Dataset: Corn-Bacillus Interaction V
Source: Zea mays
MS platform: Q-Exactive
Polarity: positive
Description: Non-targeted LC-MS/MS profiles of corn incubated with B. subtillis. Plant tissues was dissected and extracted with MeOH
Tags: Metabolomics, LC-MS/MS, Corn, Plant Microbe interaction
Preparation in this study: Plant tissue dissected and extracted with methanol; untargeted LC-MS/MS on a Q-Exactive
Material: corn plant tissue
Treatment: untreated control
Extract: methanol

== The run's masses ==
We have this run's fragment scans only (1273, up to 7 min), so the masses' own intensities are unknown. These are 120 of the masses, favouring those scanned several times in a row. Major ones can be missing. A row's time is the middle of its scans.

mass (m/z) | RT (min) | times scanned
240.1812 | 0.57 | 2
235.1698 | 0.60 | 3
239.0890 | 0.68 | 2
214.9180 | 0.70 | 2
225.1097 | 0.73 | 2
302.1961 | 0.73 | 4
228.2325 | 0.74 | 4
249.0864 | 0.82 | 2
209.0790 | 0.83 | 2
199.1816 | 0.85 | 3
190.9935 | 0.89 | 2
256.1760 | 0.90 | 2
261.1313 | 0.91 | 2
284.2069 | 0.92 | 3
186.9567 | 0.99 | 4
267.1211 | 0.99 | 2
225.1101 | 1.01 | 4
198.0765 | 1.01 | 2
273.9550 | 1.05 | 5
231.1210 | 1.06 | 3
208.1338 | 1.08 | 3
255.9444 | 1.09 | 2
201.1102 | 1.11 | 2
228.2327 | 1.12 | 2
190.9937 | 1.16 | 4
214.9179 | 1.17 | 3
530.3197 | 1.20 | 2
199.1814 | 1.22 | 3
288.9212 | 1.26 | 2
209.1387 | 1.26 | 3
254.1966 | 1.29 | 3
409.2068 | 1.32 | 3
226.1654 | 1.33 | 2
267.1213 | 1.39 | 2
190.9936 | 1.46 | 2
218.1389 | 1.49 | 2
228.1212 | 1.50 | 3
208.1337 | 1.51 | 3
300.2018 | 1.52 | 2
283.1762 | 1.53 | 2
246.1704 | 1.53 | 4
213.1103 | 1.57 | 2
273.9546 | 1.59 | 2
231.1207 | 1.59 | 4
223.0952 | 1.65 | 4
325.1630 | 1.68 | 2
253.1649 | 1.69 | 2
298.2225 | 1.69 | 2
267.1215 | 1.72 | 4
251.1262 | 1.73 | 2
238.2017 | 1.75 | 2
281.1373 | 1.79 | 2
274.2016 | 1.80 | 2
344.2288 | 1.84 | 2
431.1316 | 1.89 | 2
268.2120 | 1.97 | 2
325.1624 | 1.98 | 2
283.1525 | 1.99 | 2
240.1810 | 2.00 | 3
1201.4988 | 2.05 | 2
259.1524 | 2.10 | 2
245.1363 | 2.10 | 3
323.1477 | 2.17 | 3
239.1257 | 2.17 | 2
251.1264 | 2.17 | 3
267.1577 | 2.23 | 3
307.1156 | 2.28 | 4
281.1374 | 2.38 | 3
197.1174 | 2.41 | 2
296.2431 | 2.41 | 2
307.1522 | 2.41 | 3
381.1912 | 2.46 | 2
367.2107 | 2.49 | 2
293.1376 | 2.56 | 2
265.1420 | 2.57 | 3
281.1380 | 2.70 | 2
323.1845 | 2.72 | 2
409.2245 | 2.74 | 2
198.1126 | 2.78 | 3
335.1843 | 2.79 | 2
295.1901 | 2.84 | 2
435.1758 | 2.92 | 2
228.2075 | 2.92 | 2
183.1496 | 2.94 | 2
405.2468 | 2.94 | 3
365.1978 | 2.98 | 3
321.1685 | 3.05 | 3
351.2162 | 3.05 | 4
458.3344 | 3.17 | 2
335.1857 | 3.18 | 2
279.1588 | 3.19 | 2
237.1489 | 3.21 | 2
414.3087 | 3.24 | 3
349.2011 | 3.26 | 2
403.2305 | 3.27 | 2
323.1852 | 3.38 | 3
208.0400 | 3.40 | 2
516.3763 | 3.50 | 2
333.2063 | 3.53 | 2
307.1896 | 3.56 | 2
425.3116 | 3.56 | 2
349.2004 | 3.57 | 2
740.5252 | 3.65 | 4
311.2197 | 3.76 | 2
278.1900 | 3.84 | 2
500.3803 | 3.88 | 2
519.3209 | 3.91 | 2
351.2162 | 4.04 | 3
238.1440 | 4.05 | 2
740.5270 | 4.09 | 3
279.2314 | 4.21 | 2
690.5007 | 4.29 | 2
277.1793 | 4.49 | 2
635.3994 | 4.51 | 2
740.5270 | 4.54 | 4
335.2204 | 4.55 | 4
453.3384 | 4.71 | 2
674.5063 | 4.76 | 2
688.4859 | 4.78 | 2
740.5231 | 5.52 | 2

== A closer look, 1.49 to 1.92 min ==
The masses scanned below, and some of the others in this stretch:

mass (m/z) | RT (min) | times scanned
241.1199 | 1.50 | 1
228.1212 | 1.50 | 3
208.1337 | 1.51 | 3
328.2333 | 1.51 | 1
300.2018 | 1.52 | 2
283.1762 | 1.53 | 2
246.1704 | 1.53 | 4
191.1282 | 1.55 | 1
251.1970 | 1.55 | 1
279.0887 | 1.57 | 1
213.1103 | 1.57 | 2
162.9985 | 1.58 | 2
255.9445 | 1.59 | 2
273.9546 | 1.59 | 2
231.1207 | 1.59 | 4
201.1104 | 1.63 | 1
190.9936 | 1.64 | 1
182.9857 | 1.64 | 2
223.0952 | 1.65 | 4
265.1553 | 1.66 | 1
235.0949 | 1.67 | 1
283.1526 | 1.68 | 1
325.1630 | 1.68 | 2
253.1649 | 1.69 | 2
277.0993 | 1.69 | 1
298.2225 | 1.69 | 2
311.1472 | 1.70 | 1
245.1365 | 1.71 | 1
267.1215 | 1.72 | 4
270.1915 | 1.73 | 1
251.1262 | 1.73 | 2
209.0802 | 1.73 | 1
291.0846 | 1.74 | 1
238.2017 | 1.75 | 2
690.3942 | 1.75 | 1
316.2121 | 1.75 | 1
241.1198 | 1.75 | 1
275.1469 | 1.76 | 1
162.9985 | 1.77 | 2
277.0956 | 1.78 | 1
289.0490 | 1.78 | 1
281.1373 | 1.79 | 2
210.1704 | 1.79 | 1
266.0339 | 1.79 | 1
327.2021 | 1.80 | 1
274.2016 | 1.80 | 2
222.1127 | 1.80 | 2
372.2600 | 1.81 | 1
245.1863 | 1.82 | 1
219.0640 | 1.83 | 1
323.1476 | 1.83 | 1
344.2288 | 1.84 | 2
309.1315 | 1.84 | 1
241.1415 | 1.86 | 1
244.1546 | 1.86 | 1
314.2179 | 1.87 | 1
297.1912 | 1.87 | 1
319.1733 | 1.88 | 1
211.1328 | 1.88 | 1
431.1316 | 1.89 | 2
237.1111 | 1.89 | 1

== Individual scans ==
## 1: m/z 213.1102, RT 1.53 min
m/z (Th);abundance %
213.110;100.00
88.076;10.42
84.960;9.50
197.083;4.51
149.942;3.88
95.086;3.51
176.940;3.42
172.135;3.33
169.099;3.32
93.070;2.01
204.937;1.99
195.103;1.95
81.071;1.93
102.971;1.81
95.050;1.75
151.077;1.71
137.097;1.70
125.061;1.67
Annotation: Low-mass fragments fit 88.076 C4H10NO+.

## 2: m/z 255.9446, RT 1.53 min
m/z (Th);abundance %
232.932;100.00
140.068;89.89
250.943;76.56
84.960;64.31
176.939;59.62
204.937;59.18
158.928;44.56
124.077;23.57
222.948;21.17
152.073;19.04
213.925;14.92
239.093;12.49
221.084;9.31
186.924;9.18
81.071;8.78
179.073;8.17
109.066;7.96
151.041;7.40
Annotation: Reads as inorganic or metal-containing ion.

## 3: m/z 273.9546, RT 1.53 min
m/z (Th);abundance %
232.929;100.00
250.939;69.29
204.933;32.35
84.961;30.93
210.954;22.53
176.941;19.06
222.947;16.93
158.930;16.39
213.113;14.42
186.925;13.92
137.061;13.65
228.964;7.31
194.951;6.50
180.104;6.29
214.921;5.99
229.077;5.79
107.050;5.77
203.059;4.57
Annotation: Reads as inorganic or metal-containing ion.

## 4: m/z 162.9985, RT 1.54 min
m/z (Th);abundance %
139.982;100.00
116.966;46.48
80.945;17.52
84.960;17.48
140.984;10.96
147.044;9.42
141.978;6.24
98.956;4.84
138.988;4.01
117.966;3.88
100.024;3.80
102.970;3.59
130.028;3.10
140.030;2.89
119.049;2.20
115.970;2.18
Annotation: Reads as inorganic or metal-containing ion.

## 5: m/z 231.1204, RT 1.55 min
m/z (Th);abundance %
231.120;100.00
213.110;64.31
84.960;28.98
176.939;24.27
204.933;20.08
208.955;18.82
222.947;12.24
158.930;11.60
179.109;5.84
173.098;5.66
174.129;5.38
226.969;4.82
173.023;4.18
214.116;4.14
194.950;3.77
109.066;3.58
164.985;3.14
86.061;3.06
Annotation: Ion formula C9H20NaO5+; adduct and structure open. This ion alone may not settle the call.

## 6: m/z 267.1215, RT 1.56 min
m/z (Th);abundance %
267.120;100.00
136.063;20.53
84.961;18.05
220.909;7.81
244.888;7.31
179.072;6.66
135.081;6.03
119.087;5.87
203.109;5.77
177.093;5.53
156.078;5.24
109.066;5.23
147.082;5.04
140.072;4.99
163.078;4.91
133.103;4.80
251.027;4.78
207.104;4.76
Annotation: Low-mass fragments fit 109.066 C7H9O+.

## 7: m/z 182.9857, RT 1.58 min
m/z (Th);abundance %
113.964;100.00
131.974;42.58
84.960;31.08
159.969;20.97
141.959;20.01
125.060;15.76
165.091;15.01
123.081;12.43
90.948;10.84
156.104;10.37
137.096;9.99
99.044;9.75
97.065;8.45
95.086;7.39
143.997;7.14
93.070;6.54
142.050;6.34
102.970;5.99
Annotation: Reads as inorganic or metal-containing ion.

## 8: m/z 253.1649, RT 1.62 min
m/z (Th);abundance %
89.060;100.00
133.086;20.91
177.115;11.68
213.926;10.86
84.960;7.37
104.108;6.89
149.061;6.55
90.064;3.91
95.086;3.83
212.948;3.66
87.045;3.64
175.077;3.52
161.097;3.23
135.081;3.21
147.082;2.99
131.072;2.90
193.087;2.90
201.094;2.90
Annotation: C11H25O6+; most likely C11H24O6 as [M+H]+. No structure assigned.
Annotated peaks: 89.060 = C4H9O2+; 133.086 = C6H13O3+
Structure candidates for C11H24O6 [M+H]+, most likely first: 2,5,8,11,14-Pentaoxahexadecan-16-ol, COCCOCCOCCOCCOCCO (0.16); not listed (0.84)

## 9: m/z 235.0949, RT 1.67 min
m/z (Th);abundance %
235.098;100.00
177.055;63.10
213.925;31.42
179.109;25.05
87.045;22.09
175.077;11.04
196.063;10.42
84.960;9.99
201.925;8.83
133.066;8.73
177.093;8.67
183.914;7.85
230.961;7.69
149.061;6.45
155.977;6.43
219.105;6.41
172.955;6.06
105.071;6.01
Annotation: Low-mass fragments fit 105.071 C8H9+, 87.045 C4H7O2+.

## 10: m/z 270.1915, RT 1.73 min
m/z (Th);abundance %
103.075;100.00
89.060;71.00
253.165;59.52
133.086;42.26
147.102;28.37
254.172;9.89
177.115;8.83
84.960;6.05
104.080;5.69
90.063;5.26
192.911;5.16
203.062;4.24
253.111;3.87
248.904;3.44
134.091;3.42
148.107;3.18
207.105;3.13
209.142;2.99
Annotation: Elutes with scan 8, and together they fit one molecule, C11H24O6, as [M+H]+ there and [M+NH4]+ here. 2,5,8,11,14-Pentaoxahexadecan-16-ol, COCCOCCOCCOCCOCCO; C11H24O6, [M+NH4]+. No standard was run.
Annotated peaks: 89.060 = C4H9O2+; 103.075 = C5H11O2+; 133.086 = C6H13O3+; 147.102 = C7H15O3+; 253.165 = C11H25O6+
Structure candidates for C11H24O6 [M+NH4]+, most likely first: 2,5,8,11,14-Pentaoxahexadecan-16-ol, COCCOCCOCCOCCOCCO (0.93); not listed (0.07)

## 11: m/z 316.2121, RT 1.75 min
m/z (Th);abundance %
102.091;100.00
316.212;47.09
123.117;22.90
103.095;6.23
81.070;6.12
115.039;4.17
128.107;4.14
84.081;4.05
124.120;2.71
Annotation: C16H30NO5+; most likely C16H29NO5 as [M+H]+. No structure assigned.
Annotated peaks: 81.070 = C6H9+; 84.081 = C5H10N+; 102.091 = C5H12NO+; 115.039 = C5H7O3+; 123.117 = C9H15+; 128.107 = C7H14NO+; 316.212 = C16H30NO5+ (precursor)
Structure candidates for C16H29NO5 [M+H]+, most likely first: COC(=O)CCC(=O)OCCN1C(C)(C)CC(O)CC1(C)C (0.11); CC1(C)CC(OC(=O)CCCC(=O)O)CC(C)(C)N1CCO (in silico) (0.03); COC(=O)CCC(=O)OC1CC(C)(C)N(CCO)C(C)(C)C1 (in silico) (0.03); not listed (0.83)

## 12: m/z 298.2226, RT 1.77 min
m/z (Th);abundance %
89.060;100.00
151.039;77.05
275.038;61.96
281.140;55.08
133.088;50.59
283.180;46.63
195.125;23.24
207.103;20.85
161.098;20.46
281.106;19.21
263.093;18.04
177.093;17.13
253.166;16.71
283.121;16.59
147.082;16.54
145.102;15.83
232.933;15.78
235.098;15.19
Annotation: Ion formula C13H32NO6+; adduct and structure open. A better scan would help confirm this. Much of the strong signal is not assigned to this ion.

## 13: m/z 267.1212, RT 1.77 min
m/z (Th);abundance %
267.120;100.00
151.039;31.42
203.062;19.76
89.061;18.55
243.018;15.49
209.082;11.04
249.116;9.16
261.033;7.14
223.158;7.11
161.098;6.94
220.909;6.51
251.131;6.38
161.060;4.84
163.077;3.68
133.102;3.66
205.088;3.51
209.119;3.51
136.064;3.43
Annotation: Best ion formula, uncertain: C12H20NaO5+. This ion alone may not settle the call.

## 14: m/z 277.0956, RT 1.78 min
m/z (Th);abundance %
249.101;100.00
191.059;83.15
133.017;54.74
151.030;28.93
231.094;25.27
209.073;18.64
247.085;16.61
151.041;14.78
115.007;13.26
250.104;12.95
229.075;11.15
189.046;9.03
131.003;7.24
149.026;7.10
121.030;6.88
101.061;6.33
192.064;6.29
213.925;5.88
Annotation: Probably not a sample metabolite as such: calcium adduct ion, CaC11H20NO3Na+.

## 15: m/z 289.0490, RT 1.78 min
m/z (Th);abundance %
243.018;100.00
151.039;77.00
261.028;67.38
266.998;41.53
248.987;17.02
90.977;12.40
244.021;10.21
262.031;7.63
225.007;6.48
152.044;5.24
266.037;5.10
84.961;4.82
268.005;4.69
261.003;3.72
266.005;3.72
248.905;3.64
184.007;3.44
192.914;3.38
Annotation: Ranked ion formulas (unconfirmed): C13H10ClN4O2+ 0.18; C10H13N2O6S+ 0.09.

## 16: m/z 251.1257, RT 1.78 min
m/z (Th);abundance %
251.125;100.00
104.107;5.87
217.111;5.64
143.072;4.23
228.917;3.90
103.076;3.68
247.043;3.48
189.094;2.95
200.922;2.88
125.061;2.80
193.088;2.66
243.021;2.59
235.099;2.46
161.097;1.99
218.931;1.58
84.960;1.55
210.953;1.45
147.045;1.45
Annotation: Best ion formula, uncertain: C12H20NaO4+. This ion alone may not settle the call.

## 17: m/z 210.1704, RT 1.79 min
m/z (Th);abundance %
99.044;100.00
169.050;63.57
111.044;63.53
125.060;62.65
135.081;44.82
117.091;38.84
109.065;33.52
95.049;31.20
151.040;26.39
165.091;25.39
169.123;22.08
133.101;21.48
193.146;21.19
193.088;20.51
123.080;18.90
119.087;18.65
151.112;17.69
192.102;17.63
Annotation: Best ion formula, uncertain: C9H24NO4+. This ion alone may not settle the call. Much of the strong signal is not assigned to this ion.

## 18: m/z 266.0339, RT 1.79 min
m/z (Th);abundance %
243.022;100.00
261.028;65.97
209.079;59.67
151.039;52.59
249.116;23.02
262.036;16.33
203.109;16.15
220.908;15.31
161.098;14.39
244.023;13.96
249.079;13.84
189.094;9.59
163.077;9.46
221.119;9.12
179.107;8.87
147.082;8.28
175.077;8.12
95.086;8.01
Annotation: Unassigned.

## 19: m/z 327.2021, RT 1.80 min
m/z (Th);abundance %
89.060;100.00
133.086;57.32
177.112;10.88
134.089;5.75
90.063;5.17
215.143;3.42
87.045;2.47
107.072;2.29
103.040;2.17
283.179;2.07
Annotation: heptaethylene glycol, OCCOCCOCCOCCOCCOCCOCCO; C14H30O8, [M+H]+. No standard was run. Class: Organooxygen compounds.
Annotated peaks: 89.060 = C4H9O2+; 133.086 = C6H13O3+; 177.112 = C8H17O4+
Structure candidates for C14H30O8 [M+H]+, most likely first: heptaethylene glycol, OCCOCCOCCOCCOCCOCCOCCO (0.95); not listed (0.05)

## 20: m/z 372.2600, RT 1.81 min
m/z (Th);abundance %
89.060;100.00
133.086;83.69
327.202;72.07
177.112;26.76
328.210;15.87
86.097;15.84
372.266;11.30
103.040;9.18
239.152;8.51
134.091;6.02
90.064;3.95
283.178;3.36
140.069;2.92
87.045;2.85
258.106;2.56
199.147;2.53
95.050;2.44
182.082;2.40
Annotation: C16H38NO8+; most likely C16H34O8 as [M+NH4]+. No structure assigned. Class: Organooxygen compounds.
Annotated peaks: 89.060 = C4H9O2+; 103.040 = C4H7O3+; 133.086 = C6H13O3+; 177.112 = C8H17O4+; 327.202 = C14H31O8+

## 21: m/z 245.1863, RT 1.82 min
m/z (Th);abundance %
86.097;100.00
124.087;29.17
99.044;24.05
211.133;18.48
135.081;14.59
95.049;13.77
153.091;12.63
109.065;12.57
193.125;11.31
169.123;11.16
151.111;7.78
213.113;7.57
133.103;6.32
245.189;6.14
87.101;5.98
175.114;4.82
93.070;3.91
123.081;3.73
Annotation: C12H25N2O3+; most likely C12H24N2O3 as [M+H]+. No structure assigned.
Annotated peaks: 86.097 = C5H12N+; 95.049 = C6H7O+; 99.044 = C5H7O2+; 109.065 = C7H9O+; 135.081 = C9H11O+; 151.111 = C10H15O+; 153.091 = C9H13O2+; 169.123 = C10H17O2+
Structure candidates for C12H24N2O3 [M+H]+, most likely first: H-Leu-Ile-OH, CCC(C)C(NC(=O)C(N)CC(C)C)C(=O)O (0.06); Leucylleucine, CC(C)CC(N)C(=O)NC(CC(C)C)C(=O)O (0.05); not listed (0.89)

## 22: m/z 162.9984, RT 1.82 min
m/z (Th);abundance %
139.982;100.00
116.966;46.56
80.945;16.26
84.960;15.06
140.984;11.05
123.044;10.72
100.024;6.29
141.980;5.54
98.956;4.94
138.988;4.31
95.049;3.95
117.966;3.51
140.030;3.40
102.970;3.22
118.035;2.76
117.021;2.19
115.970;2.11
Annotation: Reads as inorganic or metal-containing ion.

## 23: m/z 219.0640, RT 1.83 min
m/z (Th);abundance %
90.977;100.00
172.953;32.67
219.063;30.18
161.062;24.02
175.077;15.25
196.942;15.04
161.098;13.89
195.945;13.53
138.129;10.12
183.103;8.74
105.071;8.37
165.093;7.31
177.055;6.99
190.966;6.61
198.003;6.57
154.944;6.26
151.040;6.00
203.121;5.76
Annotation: Ion formula C10H12NaO4+; adduct and structure open. This ion alone may not settle the call. Much of the strong signal is not assigned to this ion.

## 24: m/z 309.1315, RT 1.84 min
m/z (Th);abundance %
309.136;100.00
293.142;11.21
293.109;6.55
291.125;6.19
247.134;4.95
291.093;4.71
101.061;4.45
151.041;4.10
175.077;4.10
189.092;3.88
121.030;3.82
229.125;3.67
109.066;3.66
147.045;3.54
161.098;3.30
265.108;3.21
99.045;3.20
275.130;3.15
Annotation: Best ion formula, uncertain: C16H21O6+. This spectrum alone may not be enough to confirm it.

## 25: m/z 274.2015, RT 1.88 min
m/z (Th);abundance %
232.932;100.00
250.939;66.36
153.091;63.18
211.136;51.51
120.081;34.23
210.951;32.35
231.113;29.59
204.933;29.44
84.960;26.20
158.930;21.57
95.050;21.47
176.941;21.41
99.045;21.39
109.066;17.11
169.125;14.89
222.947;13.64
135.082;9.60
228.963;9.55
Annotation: Reads as inorganic or metal-containing ion. A better scan would help confirm this.

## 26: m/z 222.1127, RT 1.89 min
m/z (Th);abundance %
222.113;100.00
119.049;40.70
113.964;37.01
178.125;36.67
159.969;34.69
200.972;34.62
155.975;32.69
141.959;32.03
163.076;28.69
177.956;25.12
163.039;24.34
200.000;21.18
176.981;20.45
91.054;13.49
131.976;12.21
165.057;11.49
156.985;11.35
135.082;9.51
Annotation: Ion formula C12H16NO3+; adduct and structure open. A better scan would help confirm this.

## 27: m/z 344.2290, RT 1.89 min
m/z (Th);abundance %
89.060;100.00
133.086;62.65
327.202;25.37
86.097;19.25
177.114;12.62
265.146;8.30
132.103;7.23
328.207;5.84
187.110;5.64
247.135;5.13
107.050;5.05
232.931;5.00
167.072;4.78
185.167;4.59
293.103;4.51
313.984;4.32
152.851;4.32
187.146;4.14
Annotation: Comes out with scan 19, and together they fit one molecule, C14H30O8, as [M+H]+ there and [M+NH4]+ here. heptaethylene glycol, OCCOCCOCCOCCOCCOCCOCCO; C14H30O8, [M+NH4]+. No standard was run. Class: Organooxygen compounds.
Annotated peaks: 89.060 = C4H9O2+; 107.050 = C7H7O+; 133.086 = C6H13O3+; 327.202 = C14H31O8+
Structure candidates for C14H30O8 [M+NH4]+, most likely first: heptaethylene glycol, OCCOCCOCCOCCOCCOCCOCCO (0.91); not listed (0.09)

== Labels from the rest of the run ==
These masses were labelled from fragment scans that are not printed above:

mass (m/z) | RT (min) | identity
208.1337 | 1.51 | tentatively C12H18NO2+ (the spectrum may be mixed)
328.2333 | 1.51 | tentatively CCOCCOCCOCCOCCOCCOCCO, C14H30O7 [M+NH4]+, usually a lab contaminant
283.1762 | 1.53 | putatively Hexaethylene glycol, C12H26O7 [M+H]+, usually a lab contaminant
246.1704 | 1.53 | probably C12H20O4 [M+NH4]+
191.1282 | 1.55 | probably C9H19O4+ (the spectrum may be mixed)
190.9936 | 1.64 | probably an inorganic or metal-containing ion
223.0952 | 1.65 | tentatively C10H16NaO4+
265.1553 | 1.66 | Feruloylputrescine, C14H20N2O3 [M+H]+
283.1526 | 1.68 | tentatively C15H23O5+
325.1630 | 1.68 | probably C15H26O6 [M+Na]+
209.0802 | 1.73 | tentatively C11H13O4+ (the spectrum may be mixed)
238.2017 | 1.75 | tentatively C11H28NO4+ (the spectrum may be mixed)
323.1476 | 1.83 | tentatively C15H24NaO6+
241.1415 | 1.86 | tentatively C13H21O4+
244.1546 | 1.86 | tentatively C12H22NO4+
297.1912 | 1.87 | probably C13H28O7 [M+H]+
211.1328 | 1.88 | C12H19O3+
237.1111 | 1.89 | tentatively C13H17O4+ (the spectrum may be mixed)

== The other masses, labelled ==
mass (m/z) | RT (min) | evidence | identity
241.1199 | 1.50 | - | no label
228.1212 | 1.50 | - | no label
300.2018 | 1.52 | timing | probably [M+NH4]+ of the molecule that gives 283.1762 (putatively Hexaethylene glycol), usually a lab contaminant
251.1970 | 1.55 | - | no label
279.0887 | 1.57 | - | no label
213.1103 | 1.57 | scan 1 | no label
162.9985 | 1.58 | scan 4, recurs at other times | probably an inorganic or metal-containing ion (perhaps background, or a peak's tail)
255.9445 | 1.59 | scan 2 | probably an inorganic or metal-containing ion
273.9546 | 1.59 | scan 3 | probably an inorganic or metal-containing ion
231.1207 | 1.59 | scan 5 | probably C9H20NaO5+
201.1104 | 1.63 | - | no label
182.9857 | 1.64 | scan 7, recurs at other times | probably an inorganic or metal-containing ion (perhaps background, or a peak's tail)
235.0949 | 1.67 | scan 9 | no label
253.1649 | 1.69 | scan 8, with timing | probably [M+H]+ of the molecule that gives 270.1915 (2,5,8,11,14-Pentaoxahexadecan-16-ol), usually a lab contaminant
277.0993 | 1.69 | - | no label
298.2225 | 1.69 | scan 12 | probably C13H32NO6+ (the spectrum may be mixed)
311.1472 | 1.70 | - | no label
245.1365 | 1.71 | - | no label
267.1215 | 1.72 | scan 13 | tentatively C12H20NaO5+
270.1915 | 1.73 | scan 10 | 2,5,8,11,14-Pentaoxahexadecan-16-ol, C11H24O6 [M+NH4]+, usually a lab contaminant
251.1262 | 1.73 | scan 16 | tentatively C12H20NaO4+
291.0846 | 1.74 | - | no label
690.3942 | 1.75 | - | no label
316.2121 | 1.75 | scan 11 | probably C16H29NO5 [M+H]+
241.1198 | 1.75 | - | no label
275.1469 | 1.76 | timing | probably [M+Na]+ of the molecule that gives 270.1915 (2,5,8,11,14-Pentaoxahexadecan-16-ol), usually a lab contaminant
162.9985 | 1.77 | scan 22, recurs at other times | probably an inorganic or metal-containing ion (perhaps background, or a peak's tail)
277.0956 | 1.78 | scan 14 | probably a calcium adduct ion
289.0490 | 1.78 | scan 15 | no label
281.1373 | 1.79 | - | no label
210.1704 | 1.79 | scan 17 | tentatively C9H24NO4+ (the spectrum may be mixed)
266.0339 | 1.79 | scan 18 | no label
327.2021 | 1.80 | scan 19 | heptaethylene glycol, C14H30O8 [M+H]+, usually a lab contaminant
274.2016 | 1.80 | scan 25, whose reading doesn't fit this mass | no label
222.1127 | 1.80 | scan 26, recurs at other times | probably C12H16NO3+ (perhaps background, or a peak's tail)
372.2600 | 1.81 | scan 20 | probably C16H34O8 [M+NH4]+
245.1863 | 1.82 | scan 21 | probably C12H24N2O3 [M+H]+
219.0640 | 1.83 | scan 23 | probably C10H12NaO4+ (the spectrum may be mixed)
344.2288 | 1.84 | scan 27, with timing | probably [M+NH4]+ of the molecule that gives 327.2021 (heptaethylene glycol), usually a lab contaminant
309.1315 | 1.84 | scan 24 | tentatively C16H21O6+
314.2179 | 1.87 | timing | probably [M+NH4]+ of the molecule that gives 297.1912 (C13H28O7)
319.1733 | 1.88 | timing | probably [M+Na]+ of the molecule that gives 297.1912 (C13H28O7)
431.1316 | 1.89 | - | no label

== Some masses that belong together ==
- At 1.53 min, 2 masses probably come from one molecule, putatively Hexaethylene glycol (C12H26O7), usually a lab contaminant: 283.1762 [M+H]+ and 300.2018 [M+NH4]+.
- At 1.73 min, 3 masses probably come from one molecule, 2,5,8,11,14-Pentaoxahexadecan-16-ol (C11H24O6), usually a lab contaminant: 270.1915 [M+NH4]+, 253.1649 [M+H]+ and 275.1469 [M+Na]+.
- At 1.80 min, 2 masses probably come from one molecule, heptaethylene glycol (C14H30O8), usually a lab contaminant: 327.2021 [M+H]+ and 344.2288 [M+NH4]+.
- At 1.87 min, 3 masses probably come from one molecule, C13H28O7: 297.1912 [M+H]+, 319.1733 [M+Na]+ and 314.2179 [M+NH4]+.